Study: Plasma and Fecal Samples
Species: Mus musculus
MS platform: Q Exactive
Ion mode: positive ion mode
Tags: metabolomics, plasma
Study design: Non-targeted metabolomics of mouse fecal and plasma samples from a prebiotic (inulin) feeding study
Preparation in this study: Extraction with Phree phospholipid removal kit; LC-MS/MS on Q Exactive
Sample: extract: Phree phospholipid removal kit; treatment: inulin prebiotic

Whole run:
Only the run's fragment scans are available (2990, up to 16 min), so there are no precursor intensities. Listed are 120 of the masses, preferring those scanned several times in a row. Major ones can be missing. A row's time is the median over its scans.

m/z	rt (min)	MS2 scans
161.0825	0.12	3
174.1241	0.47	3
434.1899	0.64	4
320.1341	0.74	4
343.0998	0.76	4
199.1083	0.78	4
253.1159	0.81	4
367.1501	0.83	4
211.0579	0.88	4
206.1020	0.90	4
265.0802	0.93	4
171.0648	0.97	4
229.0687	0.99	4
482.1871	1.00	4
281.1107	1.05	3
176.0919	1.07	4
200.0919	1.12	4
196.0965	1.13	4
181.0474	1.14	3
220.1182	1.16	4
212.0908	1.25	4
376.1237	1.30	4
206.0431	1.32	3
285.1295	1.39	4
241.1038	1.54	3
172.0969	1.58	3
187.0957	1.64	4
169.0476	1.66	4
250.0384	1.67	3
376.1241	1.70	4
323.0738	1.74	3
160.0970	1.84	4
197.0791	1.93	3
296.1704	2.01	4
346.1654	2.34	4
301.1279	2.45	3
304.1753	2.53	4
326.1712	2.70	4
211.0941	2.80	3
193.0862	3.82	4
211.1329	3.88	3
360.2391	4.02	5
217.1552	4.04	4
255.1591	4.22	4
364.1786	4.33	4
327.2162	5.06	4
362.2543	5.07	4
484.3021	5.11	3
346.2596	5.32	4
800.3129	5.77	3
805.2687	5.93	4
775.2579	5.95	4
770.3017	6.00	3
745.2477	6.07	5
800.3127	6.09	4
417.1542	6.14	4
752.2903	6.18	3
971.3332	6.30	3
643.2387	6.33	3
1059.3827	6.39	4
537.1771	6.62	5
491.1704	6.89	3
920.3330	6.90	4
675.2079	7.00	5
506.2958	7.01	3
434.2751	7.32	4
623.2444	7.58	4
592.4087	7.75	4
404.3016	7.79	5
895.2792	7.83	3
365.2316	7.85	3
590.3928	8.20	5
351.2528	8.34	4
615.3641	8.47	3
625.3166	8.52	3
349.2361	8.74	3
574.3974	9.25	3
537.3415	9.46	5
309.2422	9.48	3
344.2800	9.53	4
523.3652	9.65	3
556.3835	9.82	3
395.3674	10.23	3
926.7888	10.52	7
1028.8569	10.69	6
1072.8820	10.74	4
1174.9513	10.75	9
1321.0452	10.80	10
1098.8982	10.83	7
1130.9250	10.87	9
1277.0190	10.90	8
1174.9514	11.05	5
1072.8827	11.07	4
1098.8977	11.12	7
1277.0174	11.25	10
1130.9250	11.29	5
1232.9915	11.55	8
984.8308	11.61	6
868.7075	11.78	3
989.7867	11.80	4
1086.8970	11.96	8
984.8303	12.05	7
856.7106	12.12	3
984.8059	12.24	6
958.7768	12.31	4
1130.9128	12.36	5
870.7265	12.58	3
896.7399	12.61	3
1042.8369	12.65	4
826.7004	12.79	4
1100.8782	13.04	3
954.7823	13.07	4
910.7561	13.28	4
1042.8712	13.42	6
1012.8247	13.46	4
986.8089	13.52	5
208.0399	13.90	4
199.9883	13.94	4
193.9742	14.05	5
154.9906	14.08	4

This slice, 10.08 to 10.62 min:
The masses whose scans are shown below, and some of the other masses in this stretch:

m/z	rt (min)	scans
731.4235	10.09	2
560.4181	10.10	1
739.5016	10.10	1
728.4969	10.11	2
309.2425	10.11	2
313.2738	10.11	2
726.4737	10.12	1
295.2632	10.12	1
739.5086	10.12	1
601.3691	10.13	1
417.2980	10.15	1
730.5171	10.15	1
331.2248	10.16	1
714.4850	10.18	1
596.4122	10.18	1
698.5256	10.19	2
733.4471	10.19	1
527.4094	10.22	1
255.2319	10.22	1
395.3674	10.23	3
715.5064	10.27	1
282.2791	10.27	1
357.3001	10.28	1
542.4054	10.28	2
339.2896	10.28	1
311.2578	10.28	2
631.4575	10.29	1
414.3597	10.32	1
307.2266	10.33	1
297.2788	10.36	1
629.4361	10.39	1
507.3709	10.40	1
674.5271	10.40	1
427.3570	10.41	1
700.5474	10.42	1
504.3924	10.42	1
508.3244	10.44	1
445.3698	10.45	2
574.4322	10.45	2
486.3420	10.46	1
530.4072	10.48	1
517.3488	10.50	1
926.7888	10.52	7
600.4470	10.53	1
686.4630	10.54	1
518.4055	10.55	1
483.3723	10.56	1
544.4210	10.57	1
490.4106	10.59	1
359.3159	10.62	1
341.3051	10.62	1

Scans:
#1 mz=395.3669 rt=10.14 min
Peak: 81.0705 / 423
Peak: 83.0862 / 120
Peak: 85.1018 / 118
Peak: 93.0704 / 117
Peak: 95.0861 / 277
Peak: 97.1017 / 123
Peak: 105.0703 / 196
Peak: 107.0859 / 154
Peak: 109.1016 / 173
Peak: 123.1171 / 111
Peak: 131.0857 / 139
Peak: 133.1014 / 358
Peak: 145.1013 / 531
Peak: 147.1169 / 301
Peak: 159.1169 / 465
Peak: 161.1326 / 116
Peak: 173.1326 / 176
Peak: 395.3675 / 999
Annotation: Tentative composition C29H47+. Confidence 0.88. Class: Steroids and steroid derivatives.
Chance of each structure: Ikshusterol, CCC(CCC(C)C1CCC2C3C(O)C=C4CC(O)CCC4(C)C3CCC12C)C(C)C as [M+H-2H2O]+: 19%; Stigmast-4-ene-3,6-diol, CCC(CCC(C)C1CCC2C3CC(O)C4=CC(O)CCC4(C)C3CCC12C)C(C)C as [M+H-2H2O]+: 4%; CCC(CCC(C)C1CCC2C3C=CC4=CC=CCC4(C)C3CCC12C)C(C)C as [M+H]+: 4%; none of these: 73%
Peak formulas, by exact mass: 395.3675 = C29H47+ (precursor); 173.1326 = C13H17+; 161.1326 = C12H17+; 159.1169 = C12H15+; 147.1169 = C11H15+; 145.1013 = C11H13+; 133.1014 = C10H13+; 131.0857 = C10H11+; 123.1171 = C9H15+; 109.1016 = C8H13+; 107.0859 = C8H11+; 105.0703 = C8H9+; 97.1017 = C7H13+; 95.0861 = C7H11+; 93.0704 = C7H9+; 85.1018 = C6H13+; 83.0862 = C6H11+; 81.0705 = C6H9+

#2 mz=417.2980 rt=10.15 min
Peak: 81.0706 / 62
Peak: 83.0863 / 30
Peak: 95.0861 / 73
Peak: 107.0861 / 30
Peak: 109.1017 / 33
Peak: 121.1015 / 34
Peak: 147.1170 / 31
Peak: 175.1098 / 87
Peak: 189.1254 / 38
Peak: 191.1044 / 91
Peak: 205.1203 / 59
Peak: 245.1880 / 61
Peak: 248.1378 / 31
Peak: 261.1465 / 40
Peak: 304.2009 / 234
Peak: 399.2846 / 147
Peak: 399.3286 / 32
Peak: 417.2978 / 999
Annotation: C24H42NaO4+; most likely C24H42O4 as [M+Na]+. No structure assigned. Confidence 0.76.
Peak formulas, by exact mass: 417.2978 = C24H42NaO4+ (precursor); 261.1465 = C14H22NaO3+ (loss of C10H20O); 245.1880 = C15H26NaO+ (loss of C9H16O3); 205.1203 = C11H18NaO2+; 191.1044 = C10H16NaO2+; 189.1254 = C11H18NaO+; 175.1098 = C10H16NaO+; 147.1170 = C11H15+; 121.1015 = C9H13+; 109.1017 = C8H13+; 107.0861 = C8H11+; 95.0861 = C7H11+; 83.0863 = C6H11+; 81.0706 = C6H9+

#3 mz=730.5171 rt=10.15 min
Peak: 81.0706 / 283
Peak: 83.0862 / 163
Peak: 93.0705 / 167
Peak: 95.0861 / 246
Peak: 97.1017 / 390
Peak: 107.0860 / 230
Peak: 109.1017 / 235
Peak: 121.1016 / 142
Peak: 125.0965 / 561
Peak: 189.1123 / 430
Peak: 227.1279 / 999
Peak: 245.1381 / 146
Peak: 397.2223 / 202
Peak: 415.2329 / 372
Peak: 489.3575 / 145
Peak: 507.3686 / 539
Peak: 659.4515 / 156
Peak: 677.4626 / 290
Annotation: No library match. No confident formula. By mass alone: 125.0965 C8H13O+, 121.1016 C9H13+, 109.1017 C8H13+, 107.0860 C8H11+, 97.1017 C7H13+, 95.0861 C7H11+, 93.0705 C7H9+, 83.0862 C6H11+, 81.0706 C6H9+.

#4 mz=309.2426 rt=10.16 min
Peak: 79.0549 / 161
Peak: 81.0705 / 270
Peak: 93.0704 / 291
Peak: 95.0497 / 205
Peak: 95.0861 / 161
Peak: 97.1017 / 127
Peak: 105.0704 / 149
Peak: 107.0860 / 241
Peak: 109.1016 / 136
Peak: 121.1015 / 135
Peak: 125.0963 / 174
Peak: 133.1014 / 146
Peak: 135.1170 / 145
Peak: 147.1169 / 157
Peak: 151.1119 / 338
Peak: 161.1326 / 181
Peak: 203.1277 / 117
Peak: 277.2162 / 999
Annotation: Probably FA 18:3;O methyl ester, C19H32O3, as [M+H]+. Confidence 0.75.
Peak formulas, by exact mass: 277.2162 = C18H29O2+ (loss of CH4O); 161.1326 = C12H17+ (loss of C7H16O3); 151.1119 = C10H15O+ (loss of C9H18O2); 147.1169 = C11H15+ (loss of C8H18O3); 135.1170 = C10H15+ (loss of C9H18O3); 133.1014 = C10H13+ (loss of C9H20O3); 125.0963 = C8H13O+ (loss of C11H20O2); 121.1015 = C9H13+ (loss of C10H20O3); 109.1016 = C8H13+; 107.0860 = C8H11+; 105.0704 = C8H9+; 97.1017 = C7H13+; 95.0861 = C7H11+; 95.0497 = C6H7O+; 93.0704 = C7H9+; 81.0705 = C6H9+; 79.0549 = C6H7+

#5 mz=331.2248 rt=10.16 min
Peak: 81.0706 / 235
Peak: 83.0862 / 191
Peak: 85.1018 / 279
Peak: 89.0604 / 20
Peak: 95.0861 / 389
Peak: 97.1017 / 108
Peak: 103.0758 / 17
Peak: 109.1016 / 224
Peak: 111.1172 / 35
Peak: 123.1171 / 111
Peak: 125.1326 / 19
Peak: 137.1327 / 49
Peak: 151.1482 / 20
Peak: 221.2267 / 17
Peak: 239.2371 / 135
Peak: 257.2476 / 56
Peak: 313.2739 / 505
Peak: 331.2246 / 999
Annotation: Elutes with scan 4, and together they fit one molecule, C19H32O3, as [M+H]+ there and [M+Na]+ here. So this ion is probably C19H32NaO3+.
Peak formulas, by exact mass: 331.2246 = C19H32NaO3+ (precursor); 239.2371 = C16H31O+ (loss of C3HNaO2); 137.1327 = C10H17+ (loss of C9H15NaO3); 123.1171 = C9H15+; 111.1172 = C8H15+; 109.1016 = C8H13+; 97.1017 = C7H13+; 95.0861 = C7H11+; 85.1018 = C6H13+; 83.0862 = C6H11+; 81.0706 = C6H9+

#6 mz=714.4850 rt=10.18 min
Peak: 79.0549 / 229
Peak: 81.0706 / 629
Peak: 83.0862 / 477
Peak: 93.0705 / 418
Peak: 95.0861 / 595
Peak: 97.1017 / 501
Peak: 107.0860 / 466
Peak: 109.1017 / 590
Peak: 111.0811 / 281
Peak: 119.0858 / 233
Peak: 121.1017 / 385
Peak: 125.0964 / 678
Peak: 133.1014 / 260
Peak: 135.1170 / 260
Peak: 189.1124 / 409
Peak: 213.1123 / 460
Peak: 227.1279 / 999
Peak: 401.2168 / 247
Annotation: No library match. Ranked ion formulas (unconfirmed): C44H64N3O5+ 0.14. By mass alone: 135.1170 C10H15+, 133.1014 C10H13+, 125.0964 C8H13O+, 121.1017 C9H13+, 119.0858 C9H11+, 111.0811 C7H11O+, 109.1017 C8H13+, 107.0860 C8H11+, 97.1017 C7H13+, 95.0861 C7H11+, 93.0705 C7H9+, 83.0862 C6H11+, 81.0706 C6H9+, 79.0549 C6H7+.

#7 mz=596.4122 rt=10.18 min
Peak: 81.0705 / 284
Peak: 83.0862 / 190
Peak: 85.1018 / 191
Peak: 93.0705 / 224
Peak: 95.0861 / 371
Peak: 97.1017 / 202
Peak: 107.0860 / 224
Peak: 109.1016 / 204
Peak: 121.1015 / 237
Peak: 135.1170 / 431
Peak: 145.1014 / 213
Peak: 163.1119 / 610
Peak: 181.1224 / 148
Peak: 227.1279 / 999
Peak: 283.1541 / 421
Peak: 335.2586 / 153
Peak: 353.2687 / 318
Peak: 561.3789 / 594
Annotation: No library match. No confident formula. By mass alone: 163.1119 C11H15O+, 145.1014 C11H13+, 135.1170 C10H15+, 121.1015 C9H13+, 109.1016 C8H13+, 107.0860 C8H11+, 97.1017 C7H13+, 95.0861 C7H11+, 93.0705 C7H9+, 85.1018 C6H13+, 83.0862 C6H11+, 81.0705 C6H9+.

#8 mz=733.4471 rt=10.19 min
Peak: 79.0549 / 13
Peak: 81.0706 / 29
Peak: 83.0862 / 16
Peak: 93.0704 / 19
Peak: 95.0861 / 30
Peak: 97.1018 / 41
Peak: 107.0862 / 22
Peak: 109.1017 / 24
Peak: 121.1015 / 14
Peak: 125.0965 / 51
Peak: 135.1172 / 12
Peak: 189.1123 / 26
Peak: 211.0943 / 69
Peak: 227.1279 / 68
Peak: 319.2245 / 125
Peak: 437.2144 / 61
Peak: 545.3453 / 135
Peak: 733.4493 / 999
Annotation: Tentative composition C39H66NaO11+.
Peak formulas, by exact mass: 733.4493 = C39H66NaO11+ (precursor); 545.3453 = C30H50NaO7+ (loss of C9H16O4); 437.2144 = C21H34NaO8+; 319.2245 = C18H32NaO3+; 227.1279 = C12H19O4+; 211.0943 = C9H16NaO4+; 189.1123 = C9H17O4+; 135.1172 = C10H15+; 125.0965 = C8H13O+; 121.1015 = C9H13+; 109.1017 = C8H13+; 107.0862 = C8H11+; 97.1018 = C7H13+; 95.0861 = C7H11+; 93.0704 = C7H9+; 83.0862 = C6H11+; 81.0706 = C6H9+; 79.0549 = C6H7+

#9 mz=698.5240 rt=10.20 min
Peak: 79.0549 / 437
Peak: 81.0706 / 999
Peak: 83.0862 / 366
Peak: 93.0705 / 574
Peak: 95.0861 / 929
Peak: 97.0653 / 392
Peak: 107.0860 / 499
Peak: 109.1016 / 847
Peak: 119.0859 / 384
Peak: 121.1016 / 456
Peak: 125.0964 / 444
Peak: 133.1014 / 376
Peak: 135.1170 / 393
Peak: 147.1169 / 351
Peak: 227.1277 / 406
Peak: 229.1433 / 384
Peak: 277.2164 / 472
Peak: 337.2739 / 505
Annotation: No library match. No confident formula. By mass alone: 147.1169 C11H15+, 135.1170 C10H15+, 133.1014 C10H13+, 125.0964 C8H13O+, 121.1016 C9H13+, 119.0859 C9H11+, 109.1016 C8H13+, 107.0860 C8H11+, 97.0653 C6H9O+, 95.0861 C7H11+, 93.0705 C7H9+, 83.0862 C6H11+, 81.0706 C6H9+, 79.0549 C6H7+.

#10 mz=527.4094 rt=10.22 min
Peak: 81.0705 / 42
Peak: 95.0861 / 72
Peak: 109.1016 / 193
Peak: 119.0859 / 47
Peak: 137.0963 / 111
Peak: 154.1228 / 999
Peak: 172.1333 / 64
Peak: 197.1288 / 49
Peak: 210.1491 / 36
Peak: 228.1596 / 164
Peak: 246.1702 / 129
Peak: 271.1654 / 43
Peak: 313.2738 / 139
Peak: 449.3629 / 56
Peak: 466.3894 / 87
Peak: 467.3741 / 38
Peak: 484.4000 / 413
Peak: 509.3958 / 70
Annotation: Tentative composition C34H55O4+. Some main peaks are unassigned, so the spectrum may be mixed.

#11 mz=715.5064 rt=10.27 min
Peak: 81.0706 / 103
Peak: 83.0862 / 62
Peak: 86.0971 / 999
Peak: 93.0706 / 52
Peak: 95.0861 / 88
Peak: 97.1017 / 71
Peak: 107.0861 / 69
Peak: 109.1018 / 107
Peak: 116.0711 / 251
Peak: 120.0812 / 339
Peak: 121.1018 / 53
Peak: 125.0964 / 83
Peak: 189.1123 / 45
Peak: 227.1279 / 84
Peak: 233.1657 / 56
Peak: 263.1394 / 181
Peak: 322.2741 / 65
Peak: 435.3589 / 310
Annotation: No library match. No confident formula. By mass alone: 125.0964 C8H13O+, 121.1018 C9H13+, 120.0812 C8H10N+, 116.0711 C5H10NO2+, 109.1018 C8H13+, 107.0861 C8H11+, 97.1017 C7H13+, 95.0861 C7H11+, 93.0706 C7H9+, 86.0971 C5H12N+, 83.0862 C6H11+, 81.0706 C6H9+.

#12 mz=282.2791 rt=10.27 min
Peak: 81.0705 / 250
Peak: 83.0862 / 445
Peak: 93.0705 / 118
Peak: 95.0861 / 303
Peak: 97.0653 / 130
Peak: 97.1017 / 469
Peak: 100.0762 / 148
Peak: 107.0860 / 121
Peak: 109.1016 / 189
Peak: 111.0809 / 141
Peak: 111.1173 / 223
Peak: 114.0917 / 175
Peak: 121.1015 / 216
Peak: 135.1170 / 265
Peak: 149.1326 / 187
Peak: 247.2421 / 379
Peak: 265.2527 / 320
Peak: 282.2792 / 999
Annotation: Tentatively the lipid FA 18:1 amide (C18H35NO, [M+H]+). Confidence 0.52.
Peak formulas, by exact mass: 282.2792 = C18H36NO+ (precursor); 265.2527 = C18H33O+ (loss of NH3); 247.2421 = C18H31+ (loss of H2O + NH3); 149.1326 = C11H17+; 135.1170 = C10H15+; 121.1015 = C9H13+; 114.0917 = C6H12NO+ (loss of C12H24); 111.1173 = C8H15+ (loss of C10H21NO); 111.0809 = C7H11O+ (loss of C11H25N); 109.1016 = C8H13+ (loss of C10H23NO); 107.0860 = C8H11+; 100.0762 = C5H10NO+ (loss of C13H26); 97.1017 = C7H13+ (loss of C11H23NO); 97.0653 = C6H9O+ (loss of C12H27N); 95.0861 = C7H11+ (loss of C11H25NO); 93.0705 = C7H9+; 83.0862 = C6H11+ (loss of C12H25NO); 81.0705 = C6H9+

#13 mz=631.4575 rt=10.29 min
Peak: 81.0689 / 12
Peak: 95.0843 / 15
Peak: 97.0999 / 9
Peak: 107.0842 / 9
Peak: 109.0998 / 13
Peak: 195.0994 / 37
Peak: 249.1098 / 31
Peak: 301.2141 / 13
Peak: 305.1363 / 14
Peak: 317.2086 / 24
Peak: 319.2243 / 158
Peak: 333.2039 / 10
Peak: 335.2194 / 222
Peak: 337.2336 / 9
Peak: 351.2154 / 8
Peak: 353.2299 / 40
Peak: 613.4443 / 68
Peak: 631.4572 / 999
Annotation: C36H64NaO7+; most likely C36H64O7 as [M+Na]+. No structure assigned. Confidence 0.81.
Peak formulas, by exact mass: 631.4572 = C36H64NaO7+ (precursor); 613.4443 = C36H62NaO6+ (loss of H2O); 353.2299 = C18H34NaO5+; 335.2194 = C18H32NaO4+; 333.2039 = C18H30NaO4+; 319.2243 = C18H32NaO3+; 317.2086 = C18H30NaO3+; 305.1363 = C15H22NaO5+; 301.2141 = C18H30NaO2+; 249.1098 = C12H18NaO4+; 195.0994 = C9H16NaO3+

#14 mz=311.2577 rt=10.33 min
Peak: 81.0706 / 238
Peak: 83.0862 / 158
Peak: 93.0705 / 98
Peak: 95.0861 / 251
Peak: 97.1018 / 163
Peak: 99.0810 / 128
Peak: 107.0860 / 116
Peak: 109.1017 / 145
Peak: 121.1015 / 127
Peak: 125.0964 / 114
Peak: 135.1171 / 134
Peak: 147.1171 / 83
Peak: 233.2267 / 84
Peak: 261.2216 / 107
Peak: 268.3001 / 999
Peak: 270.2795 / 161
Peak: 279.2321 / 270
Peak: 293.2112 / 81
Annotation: Composition C19H35O3+; not identified further. Confidence 0.99.
Peak formulas, by exact mass: 279.2321 = C18H31O2+ (loss of CH4O); 261.2216 = C18H29O+; 233.2267 = C17H29+ (loss of C2H6O3); 147.1171 = C11H15+; 135.1171 = C10H15+ (loss of C9H20O3); 125.0964 = C8H13O+ (loss of C11H22O2); 121.1015 = C9H13+ (loss of C10H22O3); 109.1017 = C8H13+; 107.0860 = C8H11+; 99.0810 = C6H11O+; 97.1018 = C7H13+; 95.0861 = C7H11+; 93.0705 = C7H9+; 83.0862 = C6H11+; 81.0706 = C6H9+

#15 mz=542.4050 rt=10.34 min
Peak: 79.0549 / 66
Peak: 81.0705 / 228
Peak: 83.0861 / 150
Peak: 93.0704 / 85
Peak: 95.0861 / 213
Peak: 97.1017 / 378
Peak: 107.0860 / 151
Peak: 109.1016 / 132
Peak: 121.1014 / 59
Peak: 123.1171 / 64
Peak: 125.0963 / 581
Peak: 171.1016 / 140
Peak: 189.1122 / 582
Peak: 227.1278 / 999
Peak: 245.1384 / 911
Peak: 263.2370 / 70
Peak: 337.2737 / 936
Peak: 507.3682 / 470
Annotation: Tentative composition C30H56NO7+.
Peak formulas, by exact mass: 507.3682 = C30H51O6+ (loss of H2O + NH3); 337.2737 = C21H37O3+; 263.2370 = C18H31O+; 245.1384 = C12H21O5+; 227.1278 = C12H19O4+; 189.1122 = C9H17O4+; 171.1016 = C9H15O3+; 125.0963 = C8H13O+; 123.1171 = C9H15+; 121.1014 = C9H13+; 109.1016 = C8H13+; 107.0860 = C8H11+; 97.1017 = C7H13+; 95.0861 = C7H11+; 93.0704 = C7H9+; 83.0861 = C6H11+; 81.0705 = C6H9+; 79.0549 = C6H7+

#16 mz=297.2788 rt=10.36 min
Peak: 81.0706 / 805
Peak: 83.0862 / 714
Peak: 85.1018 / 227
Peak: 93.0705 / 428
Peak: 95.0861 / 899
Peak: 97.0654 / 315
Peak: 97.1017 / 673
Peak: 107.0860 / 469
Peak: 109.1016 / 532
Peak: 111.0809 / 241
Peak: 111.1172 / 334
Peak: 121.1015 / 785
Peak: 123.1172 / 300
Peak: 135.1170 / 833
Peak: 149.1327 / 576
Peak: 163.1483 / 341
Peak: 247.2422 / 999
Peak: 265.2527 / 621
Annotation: C19H37O2+; most likely C19H36O2 as [M+H]+. No structure assigned. Confidence 0.84. Class: Fatty Acyls.
Peak formulas, by exact mass: 265.2527 = C18H33O+ (loss of CH4O); 247.2422 = C18H31+; 163.1483 = C12H19+; 149.1327 = C11H17+; 135.1170 = C10H15+; 123.1172 = C9H15+ (loss of C10H22O2); 121.1015 = C9H13+; 111.1172 = C8H15+ (loss of C11H22O2); 111.0809 = C7H11O+ (loss of C12H26O); 109.1016 = C8H13+ (loss of C11H24O2); 107.0860 = C8H11+; 97.1017 = C7H13+; 97.0654 = C6H9O+; 95.0861 = C7H11+; 93.0705 = C7H9+; 85.1018 = C6H13+; 83.0862 = C6H11+; 81.0706 = C6H9+

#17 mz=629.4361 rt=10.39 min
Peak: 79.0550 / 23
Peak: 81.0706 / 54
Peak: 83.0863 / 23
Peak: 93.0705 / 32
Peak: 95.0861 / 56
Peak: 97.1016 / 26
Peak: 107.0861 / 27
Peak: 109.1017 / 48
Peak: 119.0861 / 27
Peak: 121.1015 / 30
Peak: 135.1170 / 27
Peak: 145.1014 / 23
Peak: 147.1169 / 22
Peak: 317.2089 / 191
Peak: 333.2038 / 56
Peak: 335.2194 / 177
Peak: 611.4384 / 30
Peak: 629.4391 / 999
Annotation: C36H62NaO7+; most likely C36H62O7 as [M+Na]+. No structure assigned. Confidence 0.72.
Peak formulas, by exact mass: 629.4391 = C36H62NaO7+ (precursor); 335.2194 = C18H32NaO4+; 333.2038 = C18H30NaO4+; 317.2089 = C18H30NaO3+; 147.1169 = C11H15+; 145.1014 = C11H13+; 135.1170 = C10H15+; 121.1015 = C9H13+; 119.0861 = C9H11+; 109.1017 = C8H13+; 107.0861 = C8H11+; 97.1016 = C7H13+; 95.0861 = C7H11+; 93.0705 = C7H9+; 83.0863 = C6H11+; 81.0706 = C6H9+; 79.0550 = C6H7+

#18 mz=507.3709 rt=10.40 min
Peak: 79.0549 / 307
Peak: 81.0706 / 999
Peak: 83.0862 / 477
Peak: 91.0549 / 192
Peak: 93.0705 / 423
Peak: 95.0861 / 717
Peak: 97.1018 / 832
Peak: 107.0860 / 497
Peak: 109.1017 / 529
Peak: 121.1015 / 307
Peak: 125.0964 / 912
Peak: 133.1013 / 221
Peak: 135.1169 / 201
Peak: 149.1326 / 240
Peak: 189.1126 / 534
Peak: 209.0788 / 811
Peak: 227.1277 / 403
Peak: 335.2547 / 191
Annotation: Tentative composition C30H51O6+.
Peak formulas, by exact mass: 227.1277 = C12H19O4+; 189.1126 = C9H17O4+; 149.1326 = C11H17+; 135.1169 = C10H15+; 133.1013 = C10H13+; 125.0964 = C8H13O+; 121.1015 = C9H13+; 109.1017 = C8H13+; 107.0860 = C8H11+; 97.1018 = C7H13+; 95.0861 = C7H11+; 93.0705 = C7H9+; 91.0549 = C7H7+; 83.0862 = C6H11+; 81.0706 = C6H9+; 79.0549 = C6H7+

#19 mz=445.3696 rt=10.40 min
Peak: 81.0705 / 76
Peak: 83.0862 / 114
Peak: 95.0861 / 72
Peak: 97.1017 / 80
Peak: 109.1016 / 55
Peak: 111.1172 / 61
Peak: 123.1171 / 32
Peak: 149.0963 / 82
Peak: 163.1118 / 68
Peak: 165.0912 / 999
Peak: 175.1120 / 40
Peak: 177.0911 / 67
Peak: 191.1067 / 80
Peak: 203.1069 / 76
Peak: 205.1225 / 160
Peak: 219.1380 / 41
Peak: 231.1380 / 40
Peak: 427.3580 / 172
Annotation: C29H49O3+; most likely C29H48O3 as [M+H]+. No structure assigned. Confidence 0.73. Class: Prenol lipids.
Chance of each structure for C29H48O3 [M+H]+: Cc1c(C)c2c(c(C)c1O)CC(=O)C(C)(CCCC(C)CCCC(C)CCCC(C)C)O2: 9%; Cc1c(C)c2c(c(C)c1O)CCC(C)(CCCC(C)CCCC(C)CCCC1(C)CO1)O2 (in silico): 7%; Cc1c(C)c2c(c(C)c1O)CCC(C)(CCCC(C)CCCC(C)CCC1OC1(C)C)O2 (in silico): 3%; none of these: 81%
Peak formulas, by exact mass: 427.3580 = C29H47O2+ (loss of H2O); 219.1380 = C14H19O2+; 205.1225 = C13H17O2+; 203.1069 = C13H15O2+; 191.1067 = C12H15O2+; 177.0911 = C11H13O2+; 165.0912 = C10H13O2+; 163.1118 = C11H15O+; 149.0963 = C10H13O+; 111.1172 = C8H15+; 109.1016 = C8H13+; 97.1017 = C7H13+; 95.0861 = C7H11+; 83.0862 = C6H11+; 81.0705 = C6H9+

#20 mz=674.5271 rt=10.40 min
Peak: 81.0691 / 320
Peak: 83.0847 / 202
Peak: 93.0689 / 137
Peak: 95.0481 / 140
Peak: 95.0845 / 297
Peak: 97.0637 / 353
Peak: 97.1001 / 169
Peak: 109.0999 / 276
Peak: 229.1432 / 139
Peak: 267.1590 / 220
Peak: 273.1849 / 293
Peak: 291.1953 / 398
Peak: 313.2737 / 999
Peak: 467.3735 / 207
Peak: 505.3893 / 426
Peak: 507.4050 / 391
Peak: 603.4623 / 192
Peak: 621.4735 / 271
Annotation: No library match. No confident formula.

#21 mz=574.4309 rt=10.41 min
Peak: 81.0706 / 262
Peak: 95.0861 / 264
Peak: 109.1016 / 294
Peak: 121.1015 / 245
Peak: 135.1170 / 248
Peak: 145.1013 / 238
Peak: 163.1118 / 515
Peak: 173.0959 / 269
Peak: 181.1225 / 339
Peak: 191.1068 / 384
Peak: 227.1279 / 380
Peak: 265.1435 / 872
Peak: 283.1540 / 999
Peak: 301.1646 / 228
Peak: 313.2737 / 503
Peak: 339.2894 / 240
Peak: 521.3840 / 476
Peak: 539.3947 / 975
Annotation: Tentative composition C31H60NO8+.
Peak formulas, by exact mass: 539.3947 = C31H55O7+ (loss of H2O + NH3); 521.3840 = C31H53O6+ (loss of 2 H2O + NH3); 339.2894 = C21H39O3+; 313.2737 = C19H37O3+; 301.1646 = C15H25O6+; 283.1540 = C15H23O5+; 265.1435 = C15H21O4+; 227.1279 = C12H19O4+; 191.1068 = C12H15O2+; 181.1225 = C11H17O2+; 173.0959 = C12H13O+; 163.1118 = C11H15O+; 145.1013 = C11H13+; 135.1170 = C10H15+; 121.1015 = C9H13+; 109.1016 = C8H13+; 95.0861 = C7H11+; 81.0706 = C6H9+

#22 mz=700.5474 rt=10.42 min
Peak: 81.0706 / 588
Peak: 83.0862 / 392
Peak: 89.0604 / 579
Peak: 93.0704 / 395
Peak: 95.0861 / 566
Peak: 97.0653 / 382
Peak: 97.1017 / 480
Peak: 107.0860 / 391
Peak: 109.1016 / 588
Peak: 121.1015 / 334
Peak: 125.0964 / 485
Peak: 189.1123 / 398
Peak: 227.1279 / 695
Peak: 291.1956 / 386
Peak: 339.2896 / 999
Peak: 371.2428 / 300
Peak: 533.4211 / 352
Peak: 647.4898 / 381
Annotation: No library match. Ranked ion formulas (unconfirmed): C38H74N3O8+ 0.09. By mass alone: 125.0964 C8H13O+, 121.1015 C9H13+, 109.1016 C8H13+, 107.0860 C8H11+, 97.1017 C7H13+, 97.0653 C6H9O+, 95.0861 C7H11+, 93.0704 C7H9+, 89.0604 C4H9O2+, 83.0862 C6H11+, 81.0706 C6H9+.

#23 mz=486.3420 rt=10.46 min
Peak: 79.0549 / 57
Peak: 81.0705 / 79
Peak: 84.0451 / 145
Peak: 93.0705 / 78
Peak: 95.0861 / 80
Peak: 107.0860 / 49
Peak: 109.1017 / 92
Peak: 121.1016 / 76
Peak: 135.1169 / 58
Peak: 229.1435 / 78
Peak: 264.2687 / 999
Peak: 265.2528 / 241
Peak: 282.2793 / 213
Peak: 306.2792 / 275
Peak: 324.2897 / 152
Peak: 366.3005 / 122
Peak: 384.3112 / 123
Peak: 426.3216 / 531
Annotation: Tentatively [(2S,3S,4R)-2-acetamido-3,4-diacetyloxyoctadecyl] acetate, CCCCCCCCCCCCCCC(OC(C)=O)C(OC(C)=O)C(COC(C)=O)NC(C)=O or a related isomer (C26H47NO7, [M+H]+). Confidence 0.51. Class: Carboxylic acids and derivatives.
Chance of each structure for C26H47NO7 [M+H]+: [(2S,3S,4R)-2-acetamido-3,4-diacetyloxyoctadecyl] acetate, CCCCCCCCCCCCCCC(OC(C)=O)C(OC(C)=O)C(COC(C)=O)NC(C)=O: 32%; CC(=O)NC(COC(C)=O)C(OC(C)=O)C(CCCCCCCCCCCC(C)C)OC(C)=O (in silico): 6%; none of these: 62%
Peak formulas, by exact mass: 426.3216 = C24H44NO5+ (loss of C2H4O2); 384.3112 = C22H42NO4+ (loss of C4H6O3); 366.3005 = C22H40NO3+ (loss of C4H8O4); 324.2897 = C20H38NO2+ (loss of C6H10O5); 306.2792 = C20H36NO+ (loss of C6H12O6); 282.2793 = C18H36NO+; 265.2528 = C18H33O+; 264.2687 = C18H34N+; 229.1435 = C12H21O4+; 135.1169 = C10H15+; 121.1016 = C9H13+; 109.1017 = C8H13+; 107.0860 = C8H11+; 95.0861 = C7H11+; 93.0705 = C7H9+; 84.0451 = C4H6NO+; 81.0705 = C6H9+; 79.0549 = C6H7+

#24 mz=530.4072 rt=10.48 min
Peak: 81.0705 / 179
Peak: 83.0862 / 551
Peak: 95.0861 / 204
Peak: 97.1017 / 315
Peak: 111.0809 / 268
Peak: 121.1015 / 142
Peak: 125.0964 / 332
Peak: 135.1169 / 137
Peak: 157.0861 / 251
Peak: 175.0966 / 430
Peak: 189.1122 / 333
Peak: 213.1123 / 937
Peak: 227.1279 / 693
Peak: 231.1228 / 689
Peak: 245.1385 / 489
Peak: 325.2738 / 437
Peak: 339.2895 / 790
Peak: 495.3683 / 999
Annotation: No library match. Ranked ion formulas (unconfirmed): C29H56NO7+ 0.38. By mass alone: 157.0861 C8H13O3+, 135.1169 C10H15+, 125.0964 C8H13O+, 121.1015 C9H13+, 111.0809 C7H11O+, 97.1017 C7H13+, 95.0861 C7H11+, 83.0862 C6H11+, 81.0705 C6H9+.

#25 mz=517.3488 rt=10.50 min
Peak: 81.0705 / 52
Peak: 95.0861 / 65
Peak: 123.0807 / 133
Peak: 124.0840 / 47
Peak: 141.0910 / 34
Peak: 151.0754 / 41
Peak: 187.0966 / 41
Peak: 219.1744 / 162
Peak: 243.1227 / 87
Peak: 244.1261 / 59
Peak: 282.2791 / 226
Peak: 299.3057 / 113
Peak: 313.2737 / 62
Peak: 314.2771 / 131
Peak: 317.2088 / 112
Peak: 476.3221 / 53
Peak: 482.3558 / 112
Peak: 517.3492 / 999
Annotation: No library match. Ranked ion formulas (unconfirmed): C26H49N2O8+ 0.49. By mass alone: 141.0910 C8H13O2+, 123.0807 C8H11O+, 95.0861 C7H11+, 81.0705 C6H9+.

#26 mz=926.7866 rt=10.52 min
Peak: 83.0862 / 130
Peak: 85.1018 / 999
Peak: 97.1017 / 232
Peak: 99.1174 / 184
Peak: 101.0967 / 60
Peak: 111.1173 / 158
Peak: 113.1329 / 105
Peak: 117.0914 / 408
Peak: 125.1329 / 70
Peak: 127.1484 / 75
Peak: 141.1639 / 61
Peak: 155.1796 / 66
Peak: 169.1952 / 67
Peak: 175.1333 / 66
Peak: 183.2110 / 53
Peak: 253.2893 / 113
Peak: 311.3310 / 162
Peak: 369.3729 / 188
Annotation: Tentative composition C51H108NO12+. Confidence 0.62.
Chance of each structure for C51H104O12 [M+NH4]+: CCCCCCCCCCCCCCCCCCOCC(C)OCC(C)OCC(C)OCC(C)OCC(C)OCC(C)OCC(C)OCC(C)OCC(C)OCC(C)OCC(C)O (in silico): 16%; none of these: 84%
Peak formulas, by exact mass: 369.3729 = C24H49O2+; 311.3310 = C21H43O+; 253.2893 = C18H37+; 183.2110 = C13H27+; 175.1333 = C9H19O3+; 169.1952 = C12H25+; 155.1796 = C11H23+; 141.1639 = C10H21+; 127.1484 = C9H19+; 125.1329 = C9H17+; 117.0914 = C6H13O2+; 113.1329 = C8H17+; 111.1173 = C8H15+; 101.0967 = C6H13O+; 99.1174 = C7H15+; 97.1017 = C7H13+; 85.1018 = C6H13+; 83.0862 = C6H11+

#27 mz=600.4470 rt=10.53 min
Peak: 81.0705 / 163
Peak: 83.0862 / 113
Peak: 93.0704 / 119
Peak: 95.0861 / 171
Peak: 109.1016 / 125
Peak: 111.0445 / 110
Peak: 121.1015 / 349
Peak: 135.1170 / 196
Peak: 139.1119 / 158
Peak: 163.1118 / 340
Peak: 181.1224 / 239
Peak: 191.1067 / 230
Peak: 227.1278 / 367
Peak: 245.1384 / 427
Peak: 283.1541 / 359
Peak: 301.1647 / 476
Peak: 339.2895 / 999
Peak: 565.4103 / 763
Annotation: Tentative composition C33H62NO8+.
Peak formulas, by exact mass: 565.4103 = C33H57O7+ (loss of H2O + NH3); 339.2895 = C21H39O3+; 301.1647 = C15H25O6+; 283.1541 = C15H23O5+; 245.1384 = C12H21O5+; 227.1278 = C12H19O4+; 191.1067 = C12H15O2+; 181.1224 = C11H17O2+; 163.1118 = C11H15O+; 139.1119 = C9H15O+; 135.1170 = C10H15+; 121.1015 = C9H13+; 111.0445 = C6H7O2+; 109.1016 = C8H13+; 95.0861 = C7H11+; 93.0704 = C7H9+; 83.0862 = C6H11+; 81.0705 = C6H9+

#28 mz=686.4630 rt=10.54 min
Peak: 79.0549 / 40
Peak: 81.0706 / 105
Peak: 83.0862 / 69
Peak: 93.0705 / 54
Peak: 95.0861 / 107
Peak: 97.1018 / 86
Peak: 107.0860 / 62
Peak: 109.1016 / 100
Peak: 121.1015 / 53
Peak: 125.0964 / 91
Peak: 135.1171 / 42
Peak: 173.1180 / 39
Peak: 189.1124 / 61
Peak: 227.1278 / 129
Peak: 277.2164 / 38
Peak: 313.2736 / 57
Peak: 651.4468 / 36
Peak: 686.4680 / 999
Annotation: Tentative composition C40H64NO8+. Confidence 0.59.
Peak formulas, by exact mass: 686.4680 = C40H64NO8+ (precursor); 313.2736 = C19H37O3+; 277.2164 = C18H29O2+; 227.1278 = C12H19O4+; 189.1124 = C9H17O4+; 173.1180 = C9H17O3+; 135.1171 = C10H15+; 125.0964 = C8H13O+; 121.1015 = C9H13+; 109.1016 = C8H13+; 107.0860 = C8H11+; 97.1018 = C7H13+; 95.0861 = C7H11+; 93.0705 = C7H9+; 83.0862 = C6H11+; 81.0706 = C6H9+; 79.0549 = C6H7+

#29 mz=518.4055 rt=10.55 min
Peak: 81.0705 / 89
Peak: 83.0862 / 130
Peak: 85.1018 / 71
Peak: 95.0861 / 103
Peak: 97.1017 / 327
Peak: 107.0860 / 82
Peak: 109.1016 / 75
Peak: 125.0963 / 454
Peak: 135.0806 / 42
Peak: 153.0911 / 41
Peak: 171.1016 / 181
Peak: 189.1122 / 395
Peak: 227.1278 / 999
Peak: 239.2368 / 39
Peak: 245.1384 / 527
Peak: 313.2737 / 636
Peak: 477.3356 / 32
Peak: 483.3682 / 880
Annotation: Tentative composition C28H56NO7+.
Peak formulas, by exact mass: 483.3682 = C28H51O6+ (loss of H2O + NH3); 313.2737 = C19H37O3+; 245.1384 = C12H21O5+; 227.1278 = C12H19O4+; 189.1122 = C9H17O4+; 171.1016 = C9H15O3+; 153.0911 = C9H13O2+; 135.0806 = C9H11O+; 125.0963 = C8H13O+; 109.1016 = C8H13+; 107.0860 = C8H11+; 97.1017 = C7H13+; 95.0861 = C7H11+; 85.1018 = C6H13+; 83.0862 = C6H11+; 81.0705 = C6H9+

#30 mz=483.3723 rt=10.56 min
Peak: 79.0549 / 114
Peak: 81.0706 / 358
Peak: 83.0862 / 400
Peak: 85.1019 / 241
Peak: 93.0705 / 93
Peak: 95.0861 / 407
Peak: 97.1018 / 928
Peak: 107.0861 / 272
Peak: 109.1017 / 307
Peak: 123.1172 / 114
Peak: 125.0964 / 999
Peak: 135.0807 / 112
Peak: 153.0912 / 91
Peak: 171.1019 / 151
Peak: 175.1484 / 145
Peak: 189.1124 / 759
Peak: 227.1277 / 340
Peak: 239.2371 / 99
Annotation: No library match. No confident formula. By mass alone: 171.1019 C9H15O3+, 135.0807 C9H11O+, 125.0964 C8H13O+, 123.1172 C9H15+, 109.1017 C8H13+, 107.0861 C8H11+, 97.1018 C7H13+, 95.0861 C7H11+, 93.0705 C7H9+, 85.1019 C6H13+, 83.0862 C6H11+, 81.0706 C6H9+, 79.0549 C6H7+.

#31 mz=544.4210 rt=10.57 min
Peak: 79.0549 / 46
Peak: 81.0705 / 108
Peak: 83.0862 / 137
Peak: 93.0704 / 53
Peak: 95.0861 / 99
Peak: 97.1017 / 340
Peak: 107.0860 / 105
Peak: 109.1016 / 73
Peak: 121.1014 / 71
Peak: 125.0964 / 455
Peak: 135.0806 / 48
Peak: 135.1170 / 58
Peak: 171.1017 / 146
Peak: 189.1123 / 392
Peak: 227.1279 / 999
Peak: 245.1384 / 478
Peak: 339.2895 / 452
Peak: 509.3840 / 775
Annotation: Tentative composition C30H58NO7+.
Peak formulas, by exact mass: 509.3840 = C30H53O6+ (loss of H2O + NH3); 339.2895 = C21H39O3+; 245.1384 = C12H21O5+; 227.1279 = C12H19O4+; 189.1123 = C9H17O4+; 171.1017 = C9H15O3+; 135.1170 = C10H15+; 135.0806 = C9H11O+; 125.0964 = C8H13O+; 121.1014 = C9H13+; 109.1016 = C8H13+; 107.0860 = C8H11+; 97.1017 = C7H13+; 95.0861 = C7H11+; 93.0704 = C7H9+; 83.0862 = C6H11+; 81.0705 = C6H9+; 79.0549 = C6H7+

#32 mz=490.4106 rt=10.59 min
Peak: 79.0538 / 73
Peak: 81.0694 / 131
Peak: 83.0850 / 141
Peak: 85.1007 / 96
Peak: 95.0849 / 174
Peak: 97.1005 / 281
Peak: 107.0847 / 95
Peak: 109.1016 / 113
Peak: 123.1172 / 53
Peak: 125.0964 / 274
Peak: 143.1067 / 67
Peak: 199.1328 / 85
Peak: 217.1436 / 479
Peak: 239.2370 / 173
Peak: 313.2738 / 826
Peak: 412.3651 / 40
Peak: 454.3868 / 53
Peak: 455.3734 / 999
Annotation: Tentative composition C27H56NO6+.
Peak formulas, by exact mass: 455.3734 = C27H51O5+ (loss of H2O + NH3); 313.2738 = C19H37O3+ (loss of C8H19NO3); 239.2370 = C16H31O+; 217.1436 = C11H21O4+; 199.1328 = C11H19O3+; 143.1067 = C8H15O2+; 125.0964 = C8H13O+; 123.1172 = C9H15+; 109.1016 = C8H13+; 97.1005 = C7H13+; 95.0849 = C7H11+; 85.1007 = C6H13+; 83.0850 = C6H11+; 81.0694 = C6H9+; 79.0538 = C6H7+

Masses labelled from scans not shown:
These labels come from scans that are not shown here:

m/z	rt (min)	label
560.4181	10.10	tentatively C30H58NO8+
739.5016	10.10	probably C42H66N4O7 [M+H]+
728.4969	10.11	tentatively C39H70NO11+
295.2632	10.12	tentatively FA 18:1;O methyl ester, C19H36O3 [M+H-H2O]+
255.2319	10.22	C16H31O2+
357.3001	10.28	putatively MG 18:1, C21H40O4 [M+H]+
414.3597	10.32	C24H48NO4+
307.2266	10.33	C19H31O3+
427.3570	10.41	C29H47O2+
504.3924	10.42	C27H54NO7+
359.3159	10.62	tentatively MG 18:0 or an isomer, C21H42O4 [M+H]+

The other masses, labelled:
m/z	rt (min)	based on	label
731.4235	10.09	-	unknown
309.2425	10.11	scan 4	likely FA 18:3;O methyl ester, C19H32O3 [M+H]+
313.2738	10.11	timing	probably [M+H]+ of the molecule that gives 295.2632 (tentatively FA 18:1;O methyl ester)
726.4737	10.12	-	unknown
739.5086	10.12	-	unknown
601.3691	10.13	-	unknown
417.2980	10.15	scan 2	probably C24H42O4 [M+Na]+
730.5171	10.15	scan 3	unknown
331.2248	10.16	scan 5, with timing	probably [M+Na]+ of the molecule that gives 309.2425 (likely FA 18:3;O methyl ester)
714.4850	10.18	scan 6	unknown
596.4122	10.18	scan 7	unknown
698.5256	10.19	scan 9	unknown
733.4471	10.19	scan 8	tentatively C39H66NaO11+
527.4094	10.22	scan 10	tentatively C34H55O4+ (the spectrum may be mixed)
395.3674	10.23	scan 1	tentatively C29H47+
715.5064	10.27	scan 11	unknown
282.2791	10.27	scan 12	tentatively FA 18:1 amide, C18H35NO [M+H]+, usually a lab contaminant
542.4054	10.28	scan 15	tentatively C30H56NO7+
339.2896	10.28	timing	probably [M+H-H2O]+ of the molecule that gives 357.3001 (putatively MG 18:1)
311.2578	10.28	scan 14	C19H35O3+
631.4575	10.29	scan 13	probably C36H64O7 [M+Na]+
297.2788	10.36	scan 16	probably C19H36O2 [M+H]+
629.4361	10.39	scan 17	probably C36H62O7 [M+Na]+
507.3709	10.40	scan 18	tentatively C30H51O6+
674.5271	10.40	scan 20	unknown
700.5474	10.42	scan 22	unknown
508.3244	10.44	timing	probably [M+Na]+ of the molecule that gives 486.3420 (C26H47NO7)
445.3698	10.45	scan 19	probably C29H48O3 [M+H]+
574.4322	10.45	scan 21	tentatively C31H60NO8+
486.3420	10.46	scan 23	tentatively [(2S,3S,4R)-2-acetamido-3,4-diacetyloxyoctadecyl] acetate or an isomer, C26H47NO7 [M+H]+
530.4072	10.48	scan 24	unknown
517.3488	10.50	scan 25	unknown
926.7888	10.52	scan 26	tentatively C51H108NO12+
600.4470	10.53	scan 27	tentatively C33H62NO8+
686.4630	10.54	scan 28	tentatively C40H64NO8+
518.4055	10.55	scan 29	tentatively C28H56NO7+
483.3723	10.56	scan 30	unknown
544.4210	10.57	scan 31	tentatively C30H58NO7+
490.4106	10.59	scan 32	tentatively C27H56NO6+
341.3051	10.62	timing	probably [M+H-H2O]+ of the molecule that gives 359.3159 (tentatively MG 18:0 or an isomer)

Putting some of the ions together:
- At 10.11 min, 2 masses probably come from one molecule, likely FA 18:3;O methyl ester (C19H32O3): 309.2425 [M+H]+ and 331.2248 [M+Na]+.
- At 10.12 min, 2 masses probably come from one molecule, tentatively FA 18:1;O methyl ester (C19H36O3): 295.2632 [M+H-H2O]+ and 313.2738 [M+H]+.
- At 10.28 min, 2 masses probably come from one molecule, putatively MG 18:1 (C21H40O4): 357.3001 [M+H]+ and 339.2896 [M+H-H2O]+.
- At 10.46 min, 2 masses probably come from one molecule, tentatively [(2S,3S,4R)-2-acetamido-3,4-diacetyloxyoctadecyl] acetate or an isomer (C26H47NO7): 486.3420 [M+H]+ and 508.3244 [M+Na]+.
- At 10.62 min, 2 masses probably come from one molecule, tentatively MG 18:0 or an isomer (C21H42O4): 359.3159 [M+H]+ and 341.3051 [M+H-H2O]+.